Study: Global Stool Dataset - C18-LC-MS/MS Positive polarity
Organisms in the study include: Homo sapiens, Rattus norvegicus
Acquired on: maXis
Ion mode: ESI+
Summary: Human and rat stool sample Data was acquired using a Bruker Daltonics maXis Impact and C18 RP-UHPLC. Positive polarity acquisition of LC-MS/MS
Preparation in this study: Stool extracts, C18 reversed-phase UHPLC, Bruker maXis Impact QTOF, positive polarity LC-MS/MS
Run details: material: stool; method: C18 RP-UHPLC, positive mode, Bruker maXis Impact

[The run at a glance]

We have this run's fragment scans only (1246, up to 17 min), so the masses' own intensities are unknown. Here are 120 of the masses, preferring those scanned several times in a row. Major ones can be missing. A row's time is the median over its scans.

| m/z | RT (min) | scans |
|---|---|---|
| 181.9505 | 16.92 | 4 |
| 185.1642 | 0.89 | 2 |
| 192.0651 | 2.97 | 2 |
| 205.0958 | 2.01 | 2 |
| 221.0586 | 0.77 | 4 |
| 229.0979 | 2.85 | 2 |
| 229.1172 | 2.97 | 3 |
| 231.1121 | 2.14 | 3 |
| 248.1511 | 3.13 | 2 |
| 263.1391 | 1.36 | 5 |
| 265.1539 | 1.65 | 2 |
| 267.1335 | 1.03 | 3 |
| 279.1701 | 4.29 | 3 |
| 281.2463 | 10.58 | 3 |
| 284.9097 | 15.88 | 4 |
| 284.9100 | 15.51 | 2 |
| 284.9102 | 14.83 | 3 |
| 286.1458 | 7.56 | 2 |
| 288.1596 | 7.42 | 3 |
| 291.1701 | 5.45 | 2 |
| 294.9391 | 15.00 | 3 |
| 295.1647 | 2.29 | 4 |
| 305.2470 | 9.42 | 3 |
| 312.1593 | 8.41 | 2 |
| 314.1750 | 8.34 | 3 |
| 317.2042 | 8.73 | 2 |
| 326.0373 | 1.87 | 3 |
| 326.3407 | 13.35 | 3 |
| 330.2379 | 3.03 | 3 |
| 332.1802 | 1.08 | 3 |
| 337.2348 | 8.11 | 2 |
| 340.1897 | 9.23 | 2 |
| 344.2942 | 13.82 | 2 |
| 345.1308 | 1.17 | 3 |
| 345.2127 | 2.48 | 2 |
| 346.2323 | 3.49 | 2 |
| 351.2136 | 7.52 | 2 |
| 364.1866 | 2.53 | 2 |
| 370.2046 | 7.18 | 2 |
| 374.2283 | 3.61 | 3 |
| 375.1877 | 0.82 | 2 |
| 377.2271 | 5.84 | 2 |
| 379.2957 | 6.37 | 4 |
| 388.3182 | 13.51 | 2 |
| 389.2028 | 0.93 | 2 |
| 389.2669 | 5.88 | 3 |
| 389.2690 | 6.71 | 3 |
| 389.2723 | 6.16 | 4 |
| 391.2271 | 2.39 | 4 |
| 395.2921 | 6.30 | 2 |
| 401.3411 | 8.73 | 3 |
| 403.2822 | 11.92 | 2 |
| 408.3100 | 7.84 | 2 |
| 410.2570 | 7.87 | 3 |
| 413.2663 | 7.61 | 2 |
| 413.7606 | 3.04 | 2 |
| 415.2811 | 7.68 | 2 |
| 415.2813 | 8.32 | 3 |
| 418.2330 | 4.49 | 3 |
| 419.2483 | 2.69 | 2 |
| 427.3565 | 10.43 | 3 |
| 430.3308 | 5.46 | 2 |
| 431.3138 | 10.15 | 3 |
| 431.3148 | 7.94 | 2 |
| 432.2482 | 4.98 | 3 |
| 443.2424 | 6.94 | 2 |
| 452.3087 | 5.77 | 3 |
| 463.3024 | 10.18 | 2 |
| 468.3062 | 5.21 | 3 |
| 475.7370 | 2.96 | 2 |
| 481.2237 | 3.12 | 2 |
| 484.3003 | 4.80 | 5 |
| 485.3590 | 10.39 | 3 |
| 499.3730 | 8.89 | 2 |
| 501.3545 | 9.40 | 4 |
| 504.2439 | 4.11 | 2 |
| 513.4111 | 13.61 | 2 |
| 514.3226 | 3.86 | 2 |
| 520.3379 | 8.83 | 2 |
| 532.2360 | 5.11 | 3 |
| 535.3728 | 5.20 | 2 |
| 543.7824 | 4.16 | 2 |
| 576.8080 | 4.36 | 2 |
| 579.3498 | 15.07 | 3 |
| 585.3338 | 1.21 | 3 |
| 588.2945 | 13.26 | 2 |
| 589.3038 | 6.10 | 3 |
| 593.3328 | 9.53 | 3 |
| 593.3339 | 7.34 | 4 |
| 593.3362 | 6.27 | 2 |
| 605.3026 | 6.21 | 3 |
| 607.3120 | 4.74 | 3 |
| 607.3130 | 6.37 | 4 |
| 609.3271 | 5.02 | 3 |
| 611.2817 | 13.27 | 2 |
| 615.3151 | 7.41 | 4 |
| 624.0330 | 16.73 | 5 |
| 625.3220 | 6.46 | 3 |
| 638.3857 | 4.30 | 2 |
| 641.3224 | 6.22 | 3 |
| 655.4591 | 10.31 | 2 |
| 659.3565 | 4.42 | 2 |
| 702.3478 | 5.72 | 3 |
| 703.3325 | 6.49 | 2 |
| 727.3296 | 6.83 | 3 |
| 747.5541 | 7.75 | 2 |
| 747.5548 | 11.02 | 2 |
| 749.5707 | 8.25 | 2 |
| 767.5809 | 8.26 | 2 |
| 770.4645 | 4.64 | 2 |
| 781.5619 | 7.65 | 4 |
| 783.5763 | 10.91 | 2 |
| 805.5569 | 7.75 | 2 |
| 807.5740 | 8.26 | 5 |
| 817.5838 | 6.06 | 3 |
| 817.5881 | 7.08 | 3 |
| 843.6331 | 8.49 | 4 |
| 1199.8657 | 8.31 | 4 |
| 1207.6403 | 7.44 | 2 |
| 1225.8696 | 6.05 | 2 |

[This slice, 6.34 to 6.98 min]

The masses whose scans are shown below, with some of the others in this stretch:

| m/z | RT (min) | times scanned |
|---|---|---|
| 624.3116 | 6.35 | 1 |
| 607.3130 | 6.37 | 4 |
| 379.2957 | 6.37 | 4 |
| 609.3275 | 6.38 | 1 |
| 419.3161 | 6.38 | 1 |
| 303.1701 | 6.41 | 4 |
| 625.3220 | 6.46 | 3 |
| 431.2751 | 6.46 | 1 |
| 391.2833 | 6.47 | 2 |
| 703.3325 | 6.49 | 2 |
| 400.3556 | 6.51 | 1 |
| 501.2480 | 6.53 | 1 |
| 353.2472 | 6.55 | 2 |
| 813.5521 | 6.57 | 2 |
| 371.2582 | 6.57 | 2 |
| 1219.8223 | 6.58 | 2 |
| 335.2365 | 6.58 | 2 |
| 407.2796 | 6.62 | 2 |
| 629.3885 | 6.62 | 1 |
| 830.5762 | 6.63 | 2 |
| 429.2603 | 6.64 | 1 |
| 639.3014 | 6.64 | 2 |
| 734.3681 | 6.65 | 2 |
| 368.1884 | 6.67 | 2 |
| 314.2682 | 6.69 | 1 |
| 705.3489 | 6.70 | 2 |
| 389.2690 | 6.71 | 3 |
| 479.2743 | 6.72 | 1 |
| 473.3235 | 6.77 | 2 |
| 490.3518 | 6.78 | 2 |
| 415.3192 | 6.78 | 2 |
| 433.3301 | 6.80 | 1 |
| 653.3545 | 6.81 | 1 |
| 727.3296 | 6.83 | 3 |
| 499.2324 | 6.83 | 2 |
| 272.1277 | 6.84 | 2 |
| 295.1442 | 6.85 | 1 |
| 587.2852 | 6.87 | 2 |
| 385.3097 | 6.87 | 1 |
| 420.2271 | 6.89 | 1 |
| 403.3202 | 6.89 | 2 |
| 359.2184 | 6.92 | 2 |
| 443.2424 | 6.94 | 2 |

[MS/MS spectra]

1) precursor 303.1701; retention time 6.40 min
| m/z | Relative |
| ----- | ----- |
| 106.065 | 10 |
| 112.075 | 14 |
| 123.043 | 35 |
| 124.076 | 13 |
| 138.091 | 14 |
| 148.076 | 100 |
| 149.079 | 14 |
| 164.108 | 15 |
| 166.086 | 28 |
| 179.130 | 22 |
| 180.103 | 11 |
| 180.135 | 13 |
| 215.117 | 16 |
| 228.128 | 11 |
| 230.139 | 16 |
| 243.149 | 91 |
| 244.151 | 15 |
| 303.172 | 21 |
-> [M+H]+ of C17H22N2O3; a weak lead is CCC1=C(C)C(=O)NC1=Cc1[nH]c(C)c(CCC(=O)O)c1C or something close to it. Class: Tetrapyrroles and derivatives. A better scan would help confirm this.
Chance of each structure for C17H22N2O3 [M+H]+: CCC1=C(C)C(=O)NC1=Cc1[nH]c(C)c(CCC(=O)O)c1C, p=18%; CCC1=C(CC)C(=Cc2[nH]cc(CCC(=O)O)c2C)NC1=O, p=4%; CCC1=C(C)C(=O)NC1=Cc1cc(C)c(CCCC(=O)O)[nH]1, p=3%; not listed, p=75%
Assigned peaks: 106.065 C7H8N+ (loss of C10H15NO3); 112.075 C6H10NO+ (loss of C11H13NO2); 123.043 C7H7O2+ (loss of C10H16N2O); 124.076 C7H10NO+ (loss of C10H13NO2); 138.091 C8H12NO+ (loss of C9H11NO2); 148.076 C9H10NO+ (loss of C8H13NO2); 164.108 C10H14NO+ (loss of C7H9NO2); 166.086 C9H12NO2+ (loss of C8H11NO); 179.130 C11H17NO+•; 180.103 C10H14NO2+ (loss of C7H9NO); 215.117 C13H15N2O+ (loss of C4H8O2); 230.139 C14H18N2O+•; 243.149 C15H19N2O+ (loss of C2H4O2); 303.172 C17H23N2O3+ precursor

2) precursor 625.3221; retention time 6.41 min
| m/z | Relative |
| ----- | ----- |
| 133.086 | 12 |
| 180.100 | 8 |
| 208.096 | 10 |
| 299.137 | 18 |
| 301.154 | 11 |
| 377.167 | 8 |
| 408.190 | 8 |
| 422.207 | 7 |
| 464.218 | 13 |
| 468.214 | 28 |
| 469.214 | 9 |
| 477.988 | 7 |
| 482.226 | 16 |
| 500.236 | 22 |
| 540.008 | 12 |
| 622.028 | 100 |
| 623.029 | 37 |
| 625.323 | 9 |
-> Best ion formula, uncertain: C33H45N4O8+. This ion alone may not settle the call. Much of the strong signal is not assigned to this ion.

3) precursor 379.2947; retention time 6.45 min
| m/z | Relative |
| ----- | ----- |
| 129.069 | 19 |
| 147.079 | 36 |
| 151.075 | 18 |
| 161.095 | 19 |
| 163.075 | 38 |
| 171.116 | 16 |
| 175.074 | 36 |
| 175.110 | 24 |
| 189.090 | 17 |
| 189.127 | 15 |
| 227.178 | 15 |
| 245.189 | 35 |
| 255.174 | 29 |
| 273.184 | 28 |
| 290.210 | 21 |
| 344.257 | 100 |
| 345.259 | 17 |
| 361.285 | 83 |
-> Best ion formula, uncertain: C22H39N2O3+.
Assigned peaks: 129.069 C10H9+; 147.079 C10H11O+; 151.075 C9H11O2+; 161.095 C11H13O+; 163.075 C10H11O2+; 171.116 C13H15+; 175.074 C11H11O2+; 175.110 C12H15O+; 189.090 C12H13O2+; 189.127 C13H17O+ (loss of C9H22N2O2); 245.189 C17H25O+ (loss of C5H14N2O2); 290.210 C18H28NO2+ (loss of C4H11NO); 344.257 C22H34NO2+ (loss of H2O + NH3); 361.285 C22H37N2O2+ (loss of H2O)

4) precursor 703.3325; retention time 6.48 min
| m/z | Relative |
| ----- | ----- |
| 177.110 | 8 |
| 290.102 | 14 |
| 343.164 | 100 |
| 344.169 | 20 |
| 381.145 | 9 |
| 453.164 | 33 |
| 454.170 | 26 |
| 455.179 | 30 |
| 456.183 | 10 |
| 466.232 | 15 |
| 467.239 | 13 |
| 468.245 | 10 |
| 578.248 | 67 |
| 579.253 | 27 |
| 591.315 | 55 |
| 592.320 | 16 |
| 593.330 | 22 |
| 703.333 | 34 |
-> Formula candidates: C38H47N4O9+ 0.12.

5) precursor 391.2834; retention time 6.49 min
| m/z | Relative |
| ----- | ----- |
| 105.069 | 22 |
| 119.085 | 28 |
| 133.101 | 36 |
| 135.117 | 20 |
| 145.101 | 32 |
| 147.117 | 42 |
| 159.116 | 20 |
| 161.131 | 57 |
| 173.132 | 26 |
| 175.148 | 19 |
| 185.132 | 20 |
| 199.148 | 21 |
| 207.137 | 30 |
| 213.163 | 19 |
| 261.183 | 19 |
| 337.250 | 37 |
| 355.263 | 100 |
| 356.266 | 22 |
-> Likely formula C24H38O4 ([M+H]+, ion C24H39O4+). Class: Steroids and steroid derivatives.
Chance of each structure: CC(CCC(=O)O)C1CCC2C3CC(=O)C4CC(O)CCC4(C)C3CCC12C as [M+H]+, p=16%; 3beta,7beta-Dihydroxychol-5-en-24-oic Acid, CC(CCC(=O)O)C1CCC2C3C(O)C=C4CC(O)CCC4(C)C3CCC12C as [M+H]+, p=6%; Muricholic acid, CC(CCC(=O)O)C1CCC2C3C(O)C(O)C4CC(O)CCC4(C)C3CCC12C as [M+H-H2O]+, p=4%; 12alpha-hydroxy-3-oxo-5beta-cholan-24-oate, CC(CCC(=O)O)C1CCC2C3CCC4CC(=O)CCC4(C)C3CC(O)C12C as [M+H]+, p=4%; not listed, p=70%
Assigned peaks: 105.069 C8H9+; 119.085 C9H11+; 133.101 C10H13+; 135.117 C10H15+; 145.101 C11H13+; 147.117 C11H15+; 159.116 C12H15+; 161.131 C12H17+; 173.132 C13H17+; 175.148 C13H19+; 185.132 C14H17+; 199.148 C15H19+ (loss of C9H20O4); 207.137 C13H19O2+ (loss of C11H20O2); 213.163 C16H21+ (loss of C8H18O4); 261.183 C17H25O2+ (loss of C7H14O2); 337.250 C24H33O+ (loss of 3 H2O); 355.263 C24H35O2+ (loss of 2 H2O)

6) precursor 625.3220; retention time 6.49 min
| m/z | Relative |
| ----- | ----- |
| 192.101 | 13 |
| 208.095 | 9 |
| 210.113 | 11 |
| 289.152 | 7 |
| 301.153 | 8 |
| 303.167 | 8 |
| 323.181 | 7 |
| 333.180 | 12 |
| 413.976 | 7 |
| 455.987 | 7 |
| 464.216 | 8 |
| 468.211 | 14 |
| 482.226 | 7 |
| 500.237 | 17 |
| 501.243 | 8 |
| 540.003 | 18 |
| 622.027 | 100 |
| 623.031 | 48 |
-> Best ion formula, uncertain: C33H45N4O8+. This ion alone may not settle the call. Much of the strong signal is not assigned to this ion.

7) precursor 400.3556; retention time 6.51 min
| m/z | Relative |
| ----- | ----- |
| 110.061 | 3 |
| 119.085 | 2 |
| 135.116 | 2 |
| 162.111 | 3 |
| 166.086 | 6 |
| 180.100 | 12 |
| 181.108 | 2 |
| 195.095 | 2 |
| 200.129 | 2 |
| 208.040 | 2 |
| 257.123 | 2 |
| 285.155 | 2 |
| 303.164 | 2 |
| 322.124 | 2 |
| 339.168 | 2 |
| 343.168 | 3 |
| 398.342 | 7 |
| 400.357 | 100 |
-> Best ion formula, uncertain: C27H46NO+. A better scan would help confirm this.

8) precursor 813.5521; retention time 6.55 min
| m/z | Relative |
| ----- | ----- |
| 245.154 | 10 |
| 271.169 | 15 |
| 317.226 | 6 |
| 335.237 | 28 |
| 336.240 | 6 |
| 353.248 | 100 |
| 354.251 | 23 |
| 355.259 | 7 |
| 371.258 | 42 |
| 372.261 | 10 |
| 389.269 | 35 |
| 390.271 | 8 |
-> The ion is C48H77O10+. Class: Steroids and steroid derivatives.
Assigned peaks: 245.154 C16H21O2+; 271.169 C18H23O2+; 317.226 C24H29+; 335.237 C24H31O+; 353.248 C24H33O2+; 371.258 C24H35O3+; 389.269 C24H37O4+

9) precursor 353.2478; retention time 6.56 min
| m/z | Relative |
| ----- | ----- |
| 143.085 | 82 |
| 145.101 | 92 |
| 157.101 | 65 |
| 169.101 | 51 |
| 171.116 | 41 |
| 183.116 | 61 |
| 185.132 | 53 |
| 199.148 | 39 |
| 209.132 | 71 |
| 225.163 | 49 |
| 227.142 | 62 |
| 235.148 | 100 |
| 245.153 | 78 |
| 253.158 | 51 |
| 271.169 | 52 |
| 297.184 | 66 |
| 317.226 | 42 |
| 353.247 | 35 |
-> The ion is C24H33O2+. Class: Steroids and steroid derivatives. May be an in-source fragment.
Assigned peaks: 143.085 C11H11+; 145.101 C11H13+; 157.101 C12H13+ (loss of C12H20O2); 169.101 C13H13+ (loss of C11H20O2); 171.116 C13H15+ (loss of C11H18O2); 183.116 C14H15+ (loss of C10H18O2); 185.132 C14H17+ (loss of C10H16O2); 199.148 C15H19+ (loss of C9H14O2); 209.132 C16H17+ (loss of C8H16O2); 225.163 C17H21+ (loss of C7H12O2); 227.142 C16H19O+ (loss of C8H14O); 235.148 C18H19+ (loss of C6H14O2); 245.153 C16H21O2+ (loss of C8H12); 253.158 C18H21O+ (loss of C6H12O); 271.169 C18H23O2+ (loss of C6H10); 297.184 C20H25O2+ (loss of C4H8); 317.226 C24H29+ (loss of 2 H2O); 353.247 C24H33O2+ precursor

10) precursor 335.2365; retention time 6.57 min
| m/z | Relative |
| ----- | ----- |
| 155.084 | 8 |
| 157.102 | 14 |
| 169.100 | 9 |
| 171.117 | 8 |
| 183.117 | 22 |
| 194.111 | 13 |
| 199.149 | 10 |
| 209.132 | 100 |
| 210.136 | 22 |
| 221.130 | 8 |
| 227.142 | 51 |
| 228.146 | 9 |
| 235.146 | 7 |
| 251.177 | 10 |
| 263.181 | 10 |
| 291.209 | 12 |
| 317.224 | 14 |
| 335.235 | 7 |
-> The ion is C24H31O+.
Assigned peaks: 155.084 C12H11+ (loss of C12H20O); 169.100 C13H13+ (loss of C11H18O); 171.117 C13H15+ (loss of C11H16O); 183.117 C14H15+ (loss of C10H16O); 199.149 C15H19+ (loss of C9H12O); 209.132 C16H17+ (loss of C8H14O); 221.130 C17H17+ (loss of C7H14O); 227.142 C16H19O+ (loss of C8H12); 251.177 C19H23+ (loss of C5H8O); 263.181 C20H23+ (loss of C4H8O); 291.209 C22H27+ (loss of C2H4O); 317.224 C24H29+ (loss of H2O); 335.235 C24H31O+ precursor

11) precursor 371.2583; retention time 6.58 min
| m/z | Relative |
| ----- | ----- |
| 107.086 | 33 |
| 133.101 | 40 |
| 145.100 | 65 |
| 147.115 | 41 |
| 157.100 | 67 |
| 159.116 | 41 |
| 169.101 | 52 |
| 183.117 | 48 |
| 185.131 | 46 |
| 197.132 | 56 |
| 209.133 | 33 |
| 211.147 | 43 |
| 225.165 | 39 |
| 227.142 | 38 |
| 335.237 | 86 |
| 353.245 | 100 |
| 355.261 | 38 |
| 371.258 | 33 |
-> The ion is C24H35O3+. Class: Steroids and steroid derivatives. May be an in-source fragment.
Assigned peaks: 107.086 C8H11+; 133.101 C10H13+; 145.100 C11H13+; 157.100 C12H13+; 159.116 C12H15+; 169.101 C13H13+; 183.117 C14H15+ (loss of C10H20O3); 185.131 C14H17+ (loss of C10H18O3); 197.132 C15H17+ (loss of C9H18O3); 209.133 C16H17+ (loss of C8H18O3); 211.147 C16H19+ (loss of C8H16O3); 225.165 C17H21+ (loss of C7H14O3); 227.142 C16H19O+ (loss of C8H16O2); 335.237 C24H31O+ (loss of 2 H2O); 353.245 C24H33O2+ (loss of H2O); 371.258 C24H35O3+ precursor

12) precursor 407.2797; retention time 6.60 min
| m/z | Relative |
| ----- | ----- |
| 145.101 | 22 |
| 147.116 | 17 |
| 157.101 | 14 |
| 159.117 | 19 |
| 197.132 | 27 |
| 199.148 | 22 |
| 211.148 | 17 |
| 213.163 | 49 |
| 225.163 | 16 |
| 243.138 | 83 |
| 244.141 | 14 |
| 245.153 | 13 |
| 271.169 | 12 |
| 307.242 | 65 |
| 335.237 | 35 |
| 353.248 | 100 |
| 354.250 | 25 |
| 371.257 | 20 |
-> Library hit: 3-alpha-7-beta-12-keto; C24H38O5; [M+H]+; CC(CCC(=O)O)C1CCC2C3C(O)CC4CC(O)CCC4(C)C3CC(=O)C12C. Class: Lipids and lipid-like molecules > Steroids and steroid derivatives.
Assigned peaks: 145.101 C11H13+; 147.116 C11H15+; 157.101 C12H13+; 159.117 C12H15+; 197.132 C15H17+; 199.148 C15H19+; 211.148 C16H19+; 213.163 C16H21+ (loss of C8H18O5); 245.153 C16H21O2+ (loss of C8H18O3); 307.242 C23H31+; 335.237 C24H31O+; 353.248 C24H33O2+ (loss of 3 H2O); 371.257 C24H35O3+ (loss of 2 H2O)

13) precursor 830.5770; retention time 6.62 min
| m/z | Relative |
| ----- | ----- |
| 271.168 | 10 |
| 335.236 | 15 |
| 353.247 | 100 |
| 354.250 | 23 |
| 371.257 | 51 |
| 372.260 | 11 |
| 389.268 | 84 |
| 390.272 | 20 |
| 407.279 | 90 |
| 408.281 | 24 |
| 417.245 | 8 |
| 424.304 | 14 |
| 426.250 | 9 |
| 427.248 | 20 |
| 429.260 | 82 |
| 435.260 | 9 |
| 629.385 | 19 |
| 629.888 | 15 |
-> Elutes with scan 12, and the two masses fit one molecule, C24H38O5, as [M+H]+ there and [2M+NH4]+ here. The ion is then C48H80NO10+.
Assigned peaks: 271.168 C18H23O2+; 335.236 C24H31O+; 353.247 C24H33O2+; 371.257 C24H35O3+; 389.268 C24H37O4+; 407.279 C24H39O5+; 424.304 C24H42NO5+; 426.250 C22H36NO7+; 427.248 C26H35O5+

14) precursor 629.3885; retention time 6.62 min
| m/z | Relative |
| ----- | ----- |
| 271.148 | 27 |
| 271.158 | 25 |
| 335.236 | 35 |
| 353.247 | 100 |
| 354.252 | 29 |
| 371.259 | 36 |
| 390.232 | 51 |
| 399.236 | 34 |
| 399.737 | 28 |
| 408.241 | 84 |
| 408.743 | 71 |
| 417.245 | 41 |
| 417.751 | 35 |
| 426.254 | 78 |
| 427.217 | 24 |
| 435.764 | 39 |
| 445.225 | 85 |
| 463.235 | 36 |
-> The ion is C33H57O11+. A better scan would help confirm this. Much of the strong signal is not assigned to this ion.

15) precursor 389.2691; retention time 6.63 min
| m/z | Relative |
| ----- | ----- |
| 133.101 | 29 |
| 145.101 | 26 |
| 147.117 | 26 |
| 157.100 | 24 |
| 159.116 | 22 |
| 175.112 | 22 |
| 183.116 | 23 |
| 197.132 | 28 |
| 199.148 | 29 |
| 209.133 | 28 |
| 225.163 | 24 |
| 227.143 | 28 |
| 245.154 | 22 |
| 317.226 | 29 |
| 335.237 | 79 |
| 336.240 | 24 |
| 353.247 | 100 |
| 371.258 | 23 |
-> The ion is C24H37O4+. Class: Steroids and steroid derivatives.
Assigned peaks: 133.101 C10H13+; 145.101 C11H13+; 147.117 C11H15+; 157.100 C12H13+; 159.116 C12H15+; 175.112 C12H15O+; 183.116 C14H15+; 197.132 C15H17+ (loss of C9H20O4); 199.148 C15H19+ (loss of C9H18O4); 209.133 C16H17+; 225.163 C17H21+ (loss of C7H16O4); 227.143 C16H19O+ (loss of C8H18O3); 245.154 C16H21O2+ (loss of C8H16O2); 317.226 C24H29+; 335.237 C24H31O+ (loss of 3 H2O); 353.247 C24H33O2+ (loss of 2 H2O); 371.258 C24H35O3+ (loss of H2O)

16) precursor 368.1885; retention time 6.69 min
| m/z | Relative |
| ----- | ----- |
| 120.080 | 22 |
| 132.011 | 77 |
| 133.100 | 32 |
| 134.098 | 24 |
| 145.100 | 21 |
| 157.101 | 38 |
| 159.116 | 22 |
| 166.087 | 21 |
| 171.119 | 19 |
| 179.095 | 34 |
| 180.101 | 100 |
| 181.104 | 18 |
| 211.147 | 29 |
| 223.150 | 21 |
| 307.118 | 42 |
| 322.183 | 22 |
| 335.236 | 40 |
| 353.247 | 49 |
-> Best ion formula, uncertain: C19H30NO4S+.
Assigned peaks: 120.080 C8H10N+; 132.011 C4H6NO2S+; 133.100 C10H13+; 145.100 C11H13+; 157.101 C12H13+; 159.116 C12H15+; 171.119 C10H19S+ (loss of C9H11NO4); 179.095 C10H13NO2+•; 180.101 C10H14NO2+ (loss of C9H16O2S); 211.147 C16H19+; 223.150 C14H23S+ (loss of C5H7NO4); 322.183 C18H28NO2S+ (loss of CH2O2)

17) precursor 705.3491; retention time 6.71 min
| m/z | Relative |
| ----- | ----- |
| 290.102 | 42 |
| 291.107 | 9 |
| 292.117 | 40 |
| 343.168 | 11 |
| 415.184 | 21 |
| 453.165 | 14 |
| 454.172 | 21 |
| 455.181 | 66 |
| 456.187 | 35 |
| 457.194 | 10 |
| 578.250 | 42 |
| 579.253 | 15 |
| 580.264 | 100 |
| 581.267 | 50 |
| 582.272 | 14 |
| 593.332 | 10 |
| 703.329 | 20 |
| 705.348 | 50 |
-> Best ion formula, uncertain: C38H49N4O9+. This ion alone may not settle the call.
Assigned peaks: 290.102 C15H16NO5+; 292.117 C15H18NO5+; 453.165 C24H25N2O7+; 593.332 C33H45N4O6+ (loss of C5H4O3); 705.348 C38H49N4O9+ precursor

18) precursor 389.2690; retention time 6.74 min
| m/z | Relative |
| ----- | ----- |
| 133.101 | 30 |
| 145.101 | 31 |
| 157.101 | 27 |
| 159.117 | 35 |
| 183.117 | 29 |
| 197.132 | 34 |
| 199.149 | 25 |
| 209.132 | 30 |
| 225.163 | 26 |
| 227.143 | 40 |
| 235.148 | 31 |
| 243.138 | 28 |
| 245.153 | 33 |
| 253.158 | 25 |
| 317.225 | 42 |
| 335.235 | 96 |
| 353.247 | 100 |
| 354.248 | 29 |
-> The ion is C24H37O4+. Class: Steroids and steroid derivatives.
Assigned peaks: 133.101 C10H13+; 145.101 C11H13+; 157.101 C12H13+; 159.117 C12H15+; 183.117 C14H15+; 197.132 C15H17+ (loss of C9H20O4); 199.149 C15H19+ (loss of C9H18O4); 209.132 C16H17+; 225.163 C17H21+ (loss of C7H16O4); 227.143 C16H19O+ (loss of C8H18O3); 243.138 C16H19O2+ (loss of C8H18O2); 245.153 C16H21O2+ (loss of C8H16O2); 317.225 C24H29+; 335.235 C24H31O+ (loss of 3 H2O); 353.247 C24H33O2+ (loss of 2 H2O)

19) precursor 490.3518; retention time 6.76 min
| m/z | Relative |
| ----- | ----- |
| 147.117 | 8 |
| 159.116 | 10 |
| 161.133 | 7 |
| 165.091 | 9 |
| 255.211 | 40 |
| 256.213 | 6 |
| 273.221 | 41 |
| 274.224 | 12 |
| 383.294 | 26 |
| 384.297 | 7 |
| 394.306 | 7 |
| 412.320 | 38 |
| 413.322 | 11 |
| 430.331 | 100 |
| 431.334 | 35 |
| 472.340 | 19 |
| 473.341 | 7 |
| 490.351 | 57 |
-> Likely formula C29H47NO5 ([M+H]+, ion C29H48NO5+). Class: Steroids and steroid derivatives.
Chance of each structure for C29H47NO5 [M+H]+: CC(=O)OC1CC(CO)CNC12OC1CC3C4CCC5CC(O)CCC5(C)C4CCC3(C)C1C2C (in silico), p=15%; CC(=O)OC1CCC2(C)C(CCC3C2CCC2(C)C3CC3OC4(NCC(CO)CC4O)C(C)C32)C1 (in silico), p=3%; not listed, p=82%
Assigned peaks: 147.117 C11H15+; 159.116 C12H15+; 161.133 C12H17+; 165.091 C10H13O2+; 255.211 C19H27+; 273.221 C19H29O+; 383.294 C26H39O2+ (loss of C3H9NO3); 412.320 C27H42NO2+ (loss of C2H6O3); 430.331 C27H44NO3+ (loss of C2H4O2); 472.340 C29H46NO4+ (loss of H2O); 490.351 C29H48NO5+ precursor

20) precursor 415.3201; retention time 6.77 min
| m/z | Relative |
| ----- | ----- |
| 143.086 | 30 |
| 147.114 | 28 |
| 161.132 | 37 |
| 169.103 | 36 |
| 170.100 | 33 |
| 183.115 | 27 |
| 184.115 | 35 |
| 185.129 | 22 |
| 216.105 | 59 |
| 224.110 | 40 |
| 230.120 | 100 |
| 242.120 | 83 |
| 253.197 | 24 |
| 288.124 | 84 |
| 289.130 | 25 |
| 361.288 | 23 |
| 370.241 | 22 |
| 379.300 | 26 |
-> The ion is C27H43O3+. Much of the strong signal is not assigned to this ion.

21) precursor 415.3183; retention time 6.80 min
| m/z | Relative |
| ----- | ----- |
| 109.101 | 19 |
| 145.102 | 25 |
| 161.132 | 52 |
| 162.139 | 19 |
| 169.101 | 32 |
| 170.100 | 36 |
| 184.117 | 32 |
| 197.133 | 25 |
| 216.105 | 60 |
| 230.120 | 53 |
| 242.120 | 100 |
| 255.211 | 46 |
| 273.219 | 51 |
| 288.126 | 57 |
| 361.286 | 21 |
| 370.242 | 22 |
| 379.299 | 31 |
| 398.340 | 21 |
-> Best ion formula, uncertain: C27H43O3+. Much of the strong signal is not assigned to this ion.

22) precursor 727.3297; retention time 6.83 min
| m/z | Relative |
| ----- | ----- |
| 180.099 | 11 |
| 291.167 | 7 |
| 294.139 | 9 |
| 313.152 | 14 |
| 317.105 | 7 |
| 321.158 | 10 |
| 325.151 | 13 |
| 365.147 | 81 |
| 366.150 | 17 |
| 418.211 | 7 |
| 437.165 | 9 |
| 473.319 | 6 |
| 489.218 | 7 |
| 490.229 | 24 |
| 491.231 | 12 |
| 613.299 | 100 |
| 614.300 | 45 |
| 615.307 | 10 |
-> Likely formula C38H48N4O9 ([M+Na]+, ion C38H48N4NaO9+). Class: Tetrapyrroles and derivatives.
Assigned peaks: 180.099 C8H15NNaO2+

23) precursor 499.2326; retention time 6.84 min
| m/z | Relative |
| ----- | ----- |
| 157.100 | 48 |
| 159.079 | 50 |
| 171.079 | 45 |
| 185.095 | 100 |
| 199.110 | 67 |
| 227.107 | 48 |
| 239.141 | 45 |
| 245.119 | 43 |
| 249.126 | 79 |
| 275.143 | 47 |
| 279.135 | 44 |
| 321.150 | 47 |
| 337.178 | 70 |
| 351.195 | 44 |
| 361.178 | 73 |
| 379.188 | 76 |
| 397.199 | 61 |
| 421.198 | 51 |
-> Best ion formula, uncertain: C28H35O8+.
Chance of each structure for C28H34O8 [M+H]+: 1alpha,2alpha-Epoxynimolicinol, CC(=O)OC1CC2C(C)(C)C(=O)C3OC3C2(C)C2CCC3(C)C(=CC(=O)OC3(O)c3ccoc3)C12C, p=15%; 6-acetylnimbandiol, COC(=O)CC1C2(C)C3=C(C)C(c4ccoc4)CC3OC2C(OC(C)=O)C2C(C)(O)C=CC(=O)C21C, p=6%; not listed, p=79%
Assigned peaks: 157.100 C12H13+; 159.079 C11H11O+; 171.079 C12H11O+; 185.095 C13H13O+; 199.110 C14H15O+; 227.107 C15H15O2+; 239.141 C17H19O+; 245.119 C15H17O3+; 249.126 C18H17O+; 275.143 C20H19O+; 279.135 C19H19O2+; 321.150 C21H21O3+ (loss of C7H14O5); 337.178 C22H25O3+ (loss of C6H10O5); 351.195 C23H27O3+ (loss of C5H8O5); 361.178 C24H25O3+ (loss of C4H10O5); 379.188 C24H27O4+ (loss of C4H8O4); 397.199 C24H29O5+ (loss of C4H6O3); 421.198 C26H29O5+ (loss of C2H6O3)

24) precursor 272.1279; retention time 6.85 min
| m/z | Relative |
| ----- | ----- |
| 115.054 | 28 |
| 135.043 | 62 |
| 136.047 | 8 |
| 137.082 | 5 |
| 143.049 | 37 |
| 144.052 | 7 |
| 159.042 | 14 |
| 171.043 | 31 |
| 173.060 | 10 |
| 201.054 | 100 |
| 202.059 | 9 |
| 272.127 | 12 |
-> [M+H]+ of Piperyline (C16H17NO3); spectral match. O=C(C=CC=Cc1ccc2c(c1)OCO2)N1CCCC1. Class: Organoheterocyclic compounds > Benzodioxoles.
Assigned peaks: 115.054 C9H7+ (loss of C7H11NO3); 135.043 C8H7O2+ (loss of C8H11NO); 143.049 C10H7O+ (loss of C6H11NO2); 171.043 C11H7O2+ (loss of C5H11NO); 173.060 C11H9O2+ (piece *C=CC=Cc1ccc2c(c1)OCO2); 201.054 C12H9O3+ (piece *C(=O)C=CC=Cc1ccc2c(c1)OCO2); 272.127 C16H18NO3+ precursor

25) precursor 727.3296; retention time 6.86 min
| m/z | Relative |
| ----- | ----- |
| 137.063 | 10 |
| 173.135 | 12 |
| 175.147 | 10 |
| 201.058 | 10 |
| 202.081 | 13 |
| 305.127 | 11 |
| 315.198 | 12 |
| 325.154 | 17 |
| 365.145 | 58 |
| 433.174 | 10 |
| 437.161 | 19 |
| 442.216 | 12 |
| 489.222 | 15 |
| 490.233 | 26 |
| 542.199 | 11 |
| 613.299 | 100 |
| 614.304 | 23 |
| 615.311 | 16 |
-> Likely formula C38H48N4O9 ([M+Na]+, ion C38H48N4NaO9+). Class: Tetrapyrroles and derivatives. A better scan would help confirm this.
Assigned peaks: 175.147 C13H19+; 201.058 C4H10N4NaO4+; 202.081 C7H12N3O4+; 315.198 C12H28N4NaO4+

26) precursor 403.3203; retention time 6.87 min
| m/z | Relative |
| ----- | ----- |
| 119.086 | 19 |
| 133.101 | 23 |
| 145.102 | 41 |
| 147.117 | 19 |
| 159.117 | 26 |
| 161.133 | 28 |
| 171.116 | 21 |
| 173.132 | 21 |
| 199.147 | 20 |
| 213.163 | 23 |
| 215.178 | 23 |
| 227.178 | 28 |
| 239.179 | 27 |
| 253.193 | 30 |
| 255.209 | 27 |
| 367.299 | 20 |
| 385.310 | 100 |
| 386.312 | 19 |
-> Likely formula C26H46O5 ([M+H-2H2O]+, ion C26H43O3+). Class: Steroids and steroid derivatives.
Chance of each structure for C26H46O5 [M+H-2H2O]+: CC(CCC(O)CCO)C1CCC2C3C(O)CC4CC(O)CCC4(C)C3CC(O)C12C, p=9%; CC(O)C(O)CCC(C)C1CCC2C3C(O)CC4CC(O)CCC4(C)C3CC(O)C12C, p=6%; not listed, p=85%
Assigned peaks: 119.086 C9H11+; 133.101 C10H13+; 145.102 C11H13+; 147.117 C11H15+; 159.117 C12H15+; 161.133 C12H17+; 171.116 C13H15+; 173.132 C13H17+; 199.147 C15H19+; 213.163 C16H21+ (loss of C10H22O3); 215.178 C16H23+ (loss of C10H20O3); 227.178 C17H23+ (loss of C9H20O3); 255.209 C19H27+ (loss of C7H16O3); 367.299 C26H39O+ (loss of 2 H2O); 385.310 C26H41O2+ (loss of H2O)

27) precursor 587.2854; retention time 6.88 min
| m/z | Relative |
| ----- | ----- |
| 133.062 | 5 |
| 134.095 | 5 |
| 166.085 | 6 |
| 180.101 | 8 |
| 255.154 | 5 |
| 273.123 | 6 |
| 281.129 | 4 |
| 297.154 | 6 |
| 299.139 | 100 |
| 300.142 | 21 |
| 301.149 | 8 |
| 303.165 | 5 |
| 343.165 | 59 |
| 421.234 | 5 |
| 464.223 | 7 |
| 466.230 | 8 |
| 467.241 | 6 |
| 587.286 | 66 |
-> Likely formula C33H38N4O6 ([M+H]+, ion C33H39N4O6+). Class: Tetrapyrroles and derivatives.
Chance of each structure for C33H38N4O6 [M+H]+: CC=C1C(=Cc2[nH]c(C=c3[nH]c(=CC4=NC(=O)C(CC)=C4C)c(C)c3CCC(=O)O)c(CCC(=O)O)c2C)N=C(O)C1C, p=18%; C=CC1=C(C)C(Cc2[nH]c(C=c3[nH]c(=CC4=NC(=O)C(C)C4=CC)c(C)c3CCC(=O)O)c(CCC(=O)O)c2C)NC1=O, p=5%; C=Cc1c(CC2=NC(=O)C(CCC(=O)O)=C2C)[nH]c(Cc2[nH]c(CC3=NC(=O)C(CCC(=O)O)=C3C)c(C)c2CC)c1C, p=4%; not listed, p=73%
Assigned peaks: 133.062 C4H9N2O3+; 134.095 C9H12N+; 180.101 C10H14NO2+; 255.154 C9H23N2O6+; 273.123 C15H17N2O3+; 281.129 C17H17N2O2+; 297.154 C13H21N4O4+; 299.139 C17H19N2O3+; 301.149 C12H21N4O5+; 303.165 C12H23N4O5+; 343.165 C19H23N2O4+; 464.223 C31H30NO3+ (loss of C2H9N3O3); 466.230 C26H32N3O5+ (loss of C7H7NO); 587.286 C33H39N4O6+ precursor

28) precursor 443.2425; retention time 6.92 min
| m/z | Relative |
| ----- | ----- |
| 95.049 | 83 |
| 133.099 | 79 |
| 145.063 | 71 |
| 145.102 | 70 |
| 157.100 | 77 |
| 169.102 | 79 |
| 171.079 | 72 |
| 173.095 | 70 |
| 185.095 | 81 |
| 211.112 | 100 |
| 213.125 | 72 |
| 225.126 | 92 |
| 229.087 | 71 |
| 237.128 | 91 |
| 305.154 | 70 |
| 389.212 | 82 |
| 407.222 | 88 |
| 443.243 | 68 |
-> The ion is C26H35O6+.
Chance of each structure for C26H34O6 [M+H]+: CC12C(=O)CC3C(C)(C1=CCC2c1ccoc1)C(O)C1OCC2(C)C(O)CC(O)C3(C)C12, p=18%; CC12CCC3C(C)(C(=O)CC4C(C)(C)C(O)CC(O)C34C)C1=CC(=O)OC2c1ccoc1 (in silico), p=3%; not listed, p=79%
Assigned peaks: 95.049 C6H7O+; 145.063 C10H9O+; 157.100 C12H13+; 169.102 C13H13+; 171.079 C12H11O+; 173.095 C12H13O+; 185.095 C13H13O+; 211.112 C15H15O+; 213.125 C15H17O+; 225.126 C16H17O+; 229.087 C14H13O3+; 237.128 C17H17O+; 389.212 C26H29O3+ (loss of 3 H2O); 407.222 C26H31O4+ (loss of 2 H2O); 443.243 C26H35O6+ precursor

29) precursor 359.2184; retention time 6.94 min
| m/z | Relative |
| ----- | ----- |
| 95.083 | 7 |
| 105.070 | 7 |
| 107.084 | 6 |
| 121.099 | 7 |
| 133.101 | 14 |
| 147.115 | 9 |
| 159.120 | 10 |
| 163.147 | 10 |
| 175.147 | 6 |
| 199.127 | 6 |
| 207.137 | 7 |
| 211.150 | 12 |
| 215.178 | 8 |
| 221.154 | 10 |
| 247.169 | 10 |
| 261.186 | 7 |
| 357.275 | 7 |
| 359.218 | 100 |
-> Likely formula C20H32O4 ([M+Na]+, ion C20H32NaO4+).

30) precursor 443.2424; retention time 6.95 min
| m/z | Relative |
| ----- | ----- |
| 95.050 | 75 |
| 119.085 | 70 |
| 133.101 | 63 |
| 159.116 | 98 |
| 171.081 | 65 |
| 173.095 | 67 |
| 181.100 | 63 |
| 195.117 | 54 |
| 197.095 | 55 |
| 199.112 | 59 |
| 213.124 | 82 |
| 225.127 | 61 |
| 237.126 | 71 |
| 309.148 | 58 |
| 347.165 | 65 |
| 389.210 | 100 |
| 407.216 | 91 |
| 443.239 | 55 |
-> Best ion formula, uncertain: C26H35O6+.
Assigned peaks: 119.085 C9H11+; 133.101 C10H13+; 159.116 C12H15+; 173.095 C12H13O+; 181.100 C14H13+; 195.117 C15H15+; 197.095 C14H13O+; 199.112 C14H15O+; 225.127 C16H17O+; 237.126 C17H17O+; 309.148 C20H21O3+ (loss of C6H14O3); 347.165 C23H23O3+; 389.210 C26H29O3+ (loss of 3 H2O); 443.239 C26H35O6+ precursor

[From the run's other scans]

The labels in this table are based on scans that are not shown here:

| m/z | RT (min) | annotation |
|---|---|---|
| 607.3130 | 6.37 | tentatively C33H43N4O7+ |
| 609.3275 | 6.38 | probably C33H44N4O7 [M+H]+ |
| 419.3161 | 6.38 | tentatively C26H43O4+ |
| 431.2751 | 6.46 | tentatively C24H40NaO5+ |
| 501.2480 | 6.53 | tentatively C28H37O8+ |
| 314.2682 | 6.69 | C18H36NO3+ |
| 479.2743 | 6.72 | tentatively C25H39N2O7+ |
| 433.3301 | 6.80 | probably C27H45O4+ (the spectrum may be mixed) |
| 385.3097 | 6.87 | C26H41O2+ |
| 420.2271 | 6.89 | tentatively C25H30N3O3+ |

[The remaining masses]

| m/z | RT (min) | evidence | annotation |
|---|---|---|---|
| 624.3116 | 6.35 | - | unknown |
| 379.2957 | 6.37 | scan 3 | tentatively C22H39N2O3+ |
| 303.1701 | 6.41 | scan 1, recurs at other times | tentatively CCC1=C(C)C(=O)NC1=Cc1[nH]c(C)c(CCC(=O)O)c1C or an isomer, C17H22N2O3 [M+H]+ (perhaps background, or a peak's tail) |
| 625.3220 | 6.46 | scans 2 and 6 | tentatively C33H45N4O8+ (the spectrum may be mixed) |
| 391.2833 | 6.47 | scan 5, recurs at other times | probably C24H38O4 [M+H]+ (perhaps background, or a peak's tail) |
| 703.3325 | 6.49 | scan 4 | unknown |
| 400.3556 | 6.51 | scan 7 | tentatively C27H46NO+ |
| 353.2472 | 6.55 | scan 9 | C24H33O2+ |
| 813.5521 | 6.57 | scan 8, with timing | probably [2M+H]+ of the molecule that gives 407.2796 (putatively 3-alpha-7-beta-12-keto) |
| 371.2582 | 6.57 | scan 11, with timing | probably [M+H-2H2O]+ of the molecule that gives 407.2796 (putatively 3-alpha-7-beta-12-keto) |
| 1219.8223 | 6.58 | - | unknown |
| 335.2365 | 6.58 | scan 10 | C24H31O+ |
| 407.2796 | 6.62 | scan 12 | putatively 3-alpha-7-beta-12-keto, C24H38O5 [M+H]+ |
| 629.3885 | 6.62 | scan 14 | probably C33H57O11+ (the spectrum may be mixed) |
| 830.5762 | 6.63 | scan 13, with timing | probably [2M+NH4]+ of the molecule that gives 407.2796 (putatively 3-alpha-7-beta-12-keto) |
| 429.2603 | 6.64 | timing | probably [M+Na]+ of the molecule that gives 407.2796 (putatively 3-alpha-7-beta-12-keto) |
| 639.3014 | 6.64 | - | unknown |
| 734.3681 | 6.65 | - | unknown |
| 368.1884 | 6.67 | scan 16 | tentatively C19H30NO4S+ |
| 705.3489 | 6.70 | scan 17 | tentatively C38H49N4O9+ |
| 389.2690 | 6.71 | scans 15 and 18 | C24H37O4+ |
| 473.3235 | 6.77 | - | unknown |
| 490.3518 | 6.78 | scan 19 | probably C29H47NO5 [M+H]+ |
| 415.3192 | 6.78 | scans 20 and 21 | probably C27H43O3+ (the spectrum may be mixed) |
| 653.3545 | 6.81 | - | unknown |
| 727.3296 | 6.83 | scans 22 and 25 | probably C38H48N4O9 [M+Na]+ |
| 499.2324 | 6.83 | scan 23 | tentatively C28H35O8+ |
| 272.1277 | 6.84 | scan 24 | putatively Piperyline, C16H17NO3 [M+H]+ |
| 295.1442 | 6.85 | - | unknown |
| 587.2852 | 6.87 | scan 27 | probably C33H38N4O6 [M+H]+ |
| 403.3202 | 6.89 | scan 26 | probably C26H46O5 [M+H-2H2O]+ |
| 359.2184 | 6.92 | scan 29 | probably C20H32O4 [M+Na]+ |
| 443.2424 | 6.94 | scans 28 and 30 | C26H35O6+ |

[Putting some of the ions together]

- At 6.62 min, 5 masses probably come from one molecule, putatively 3-alpha-7-beta-12-keto (C24H38O5): 407.2796 [M+H]+, 429.2603 [M+Na]+, 371.2582 [M+H-2H2O]+, 813.5521 [2M+H]+ and 830.5762 [2M+NH4]+.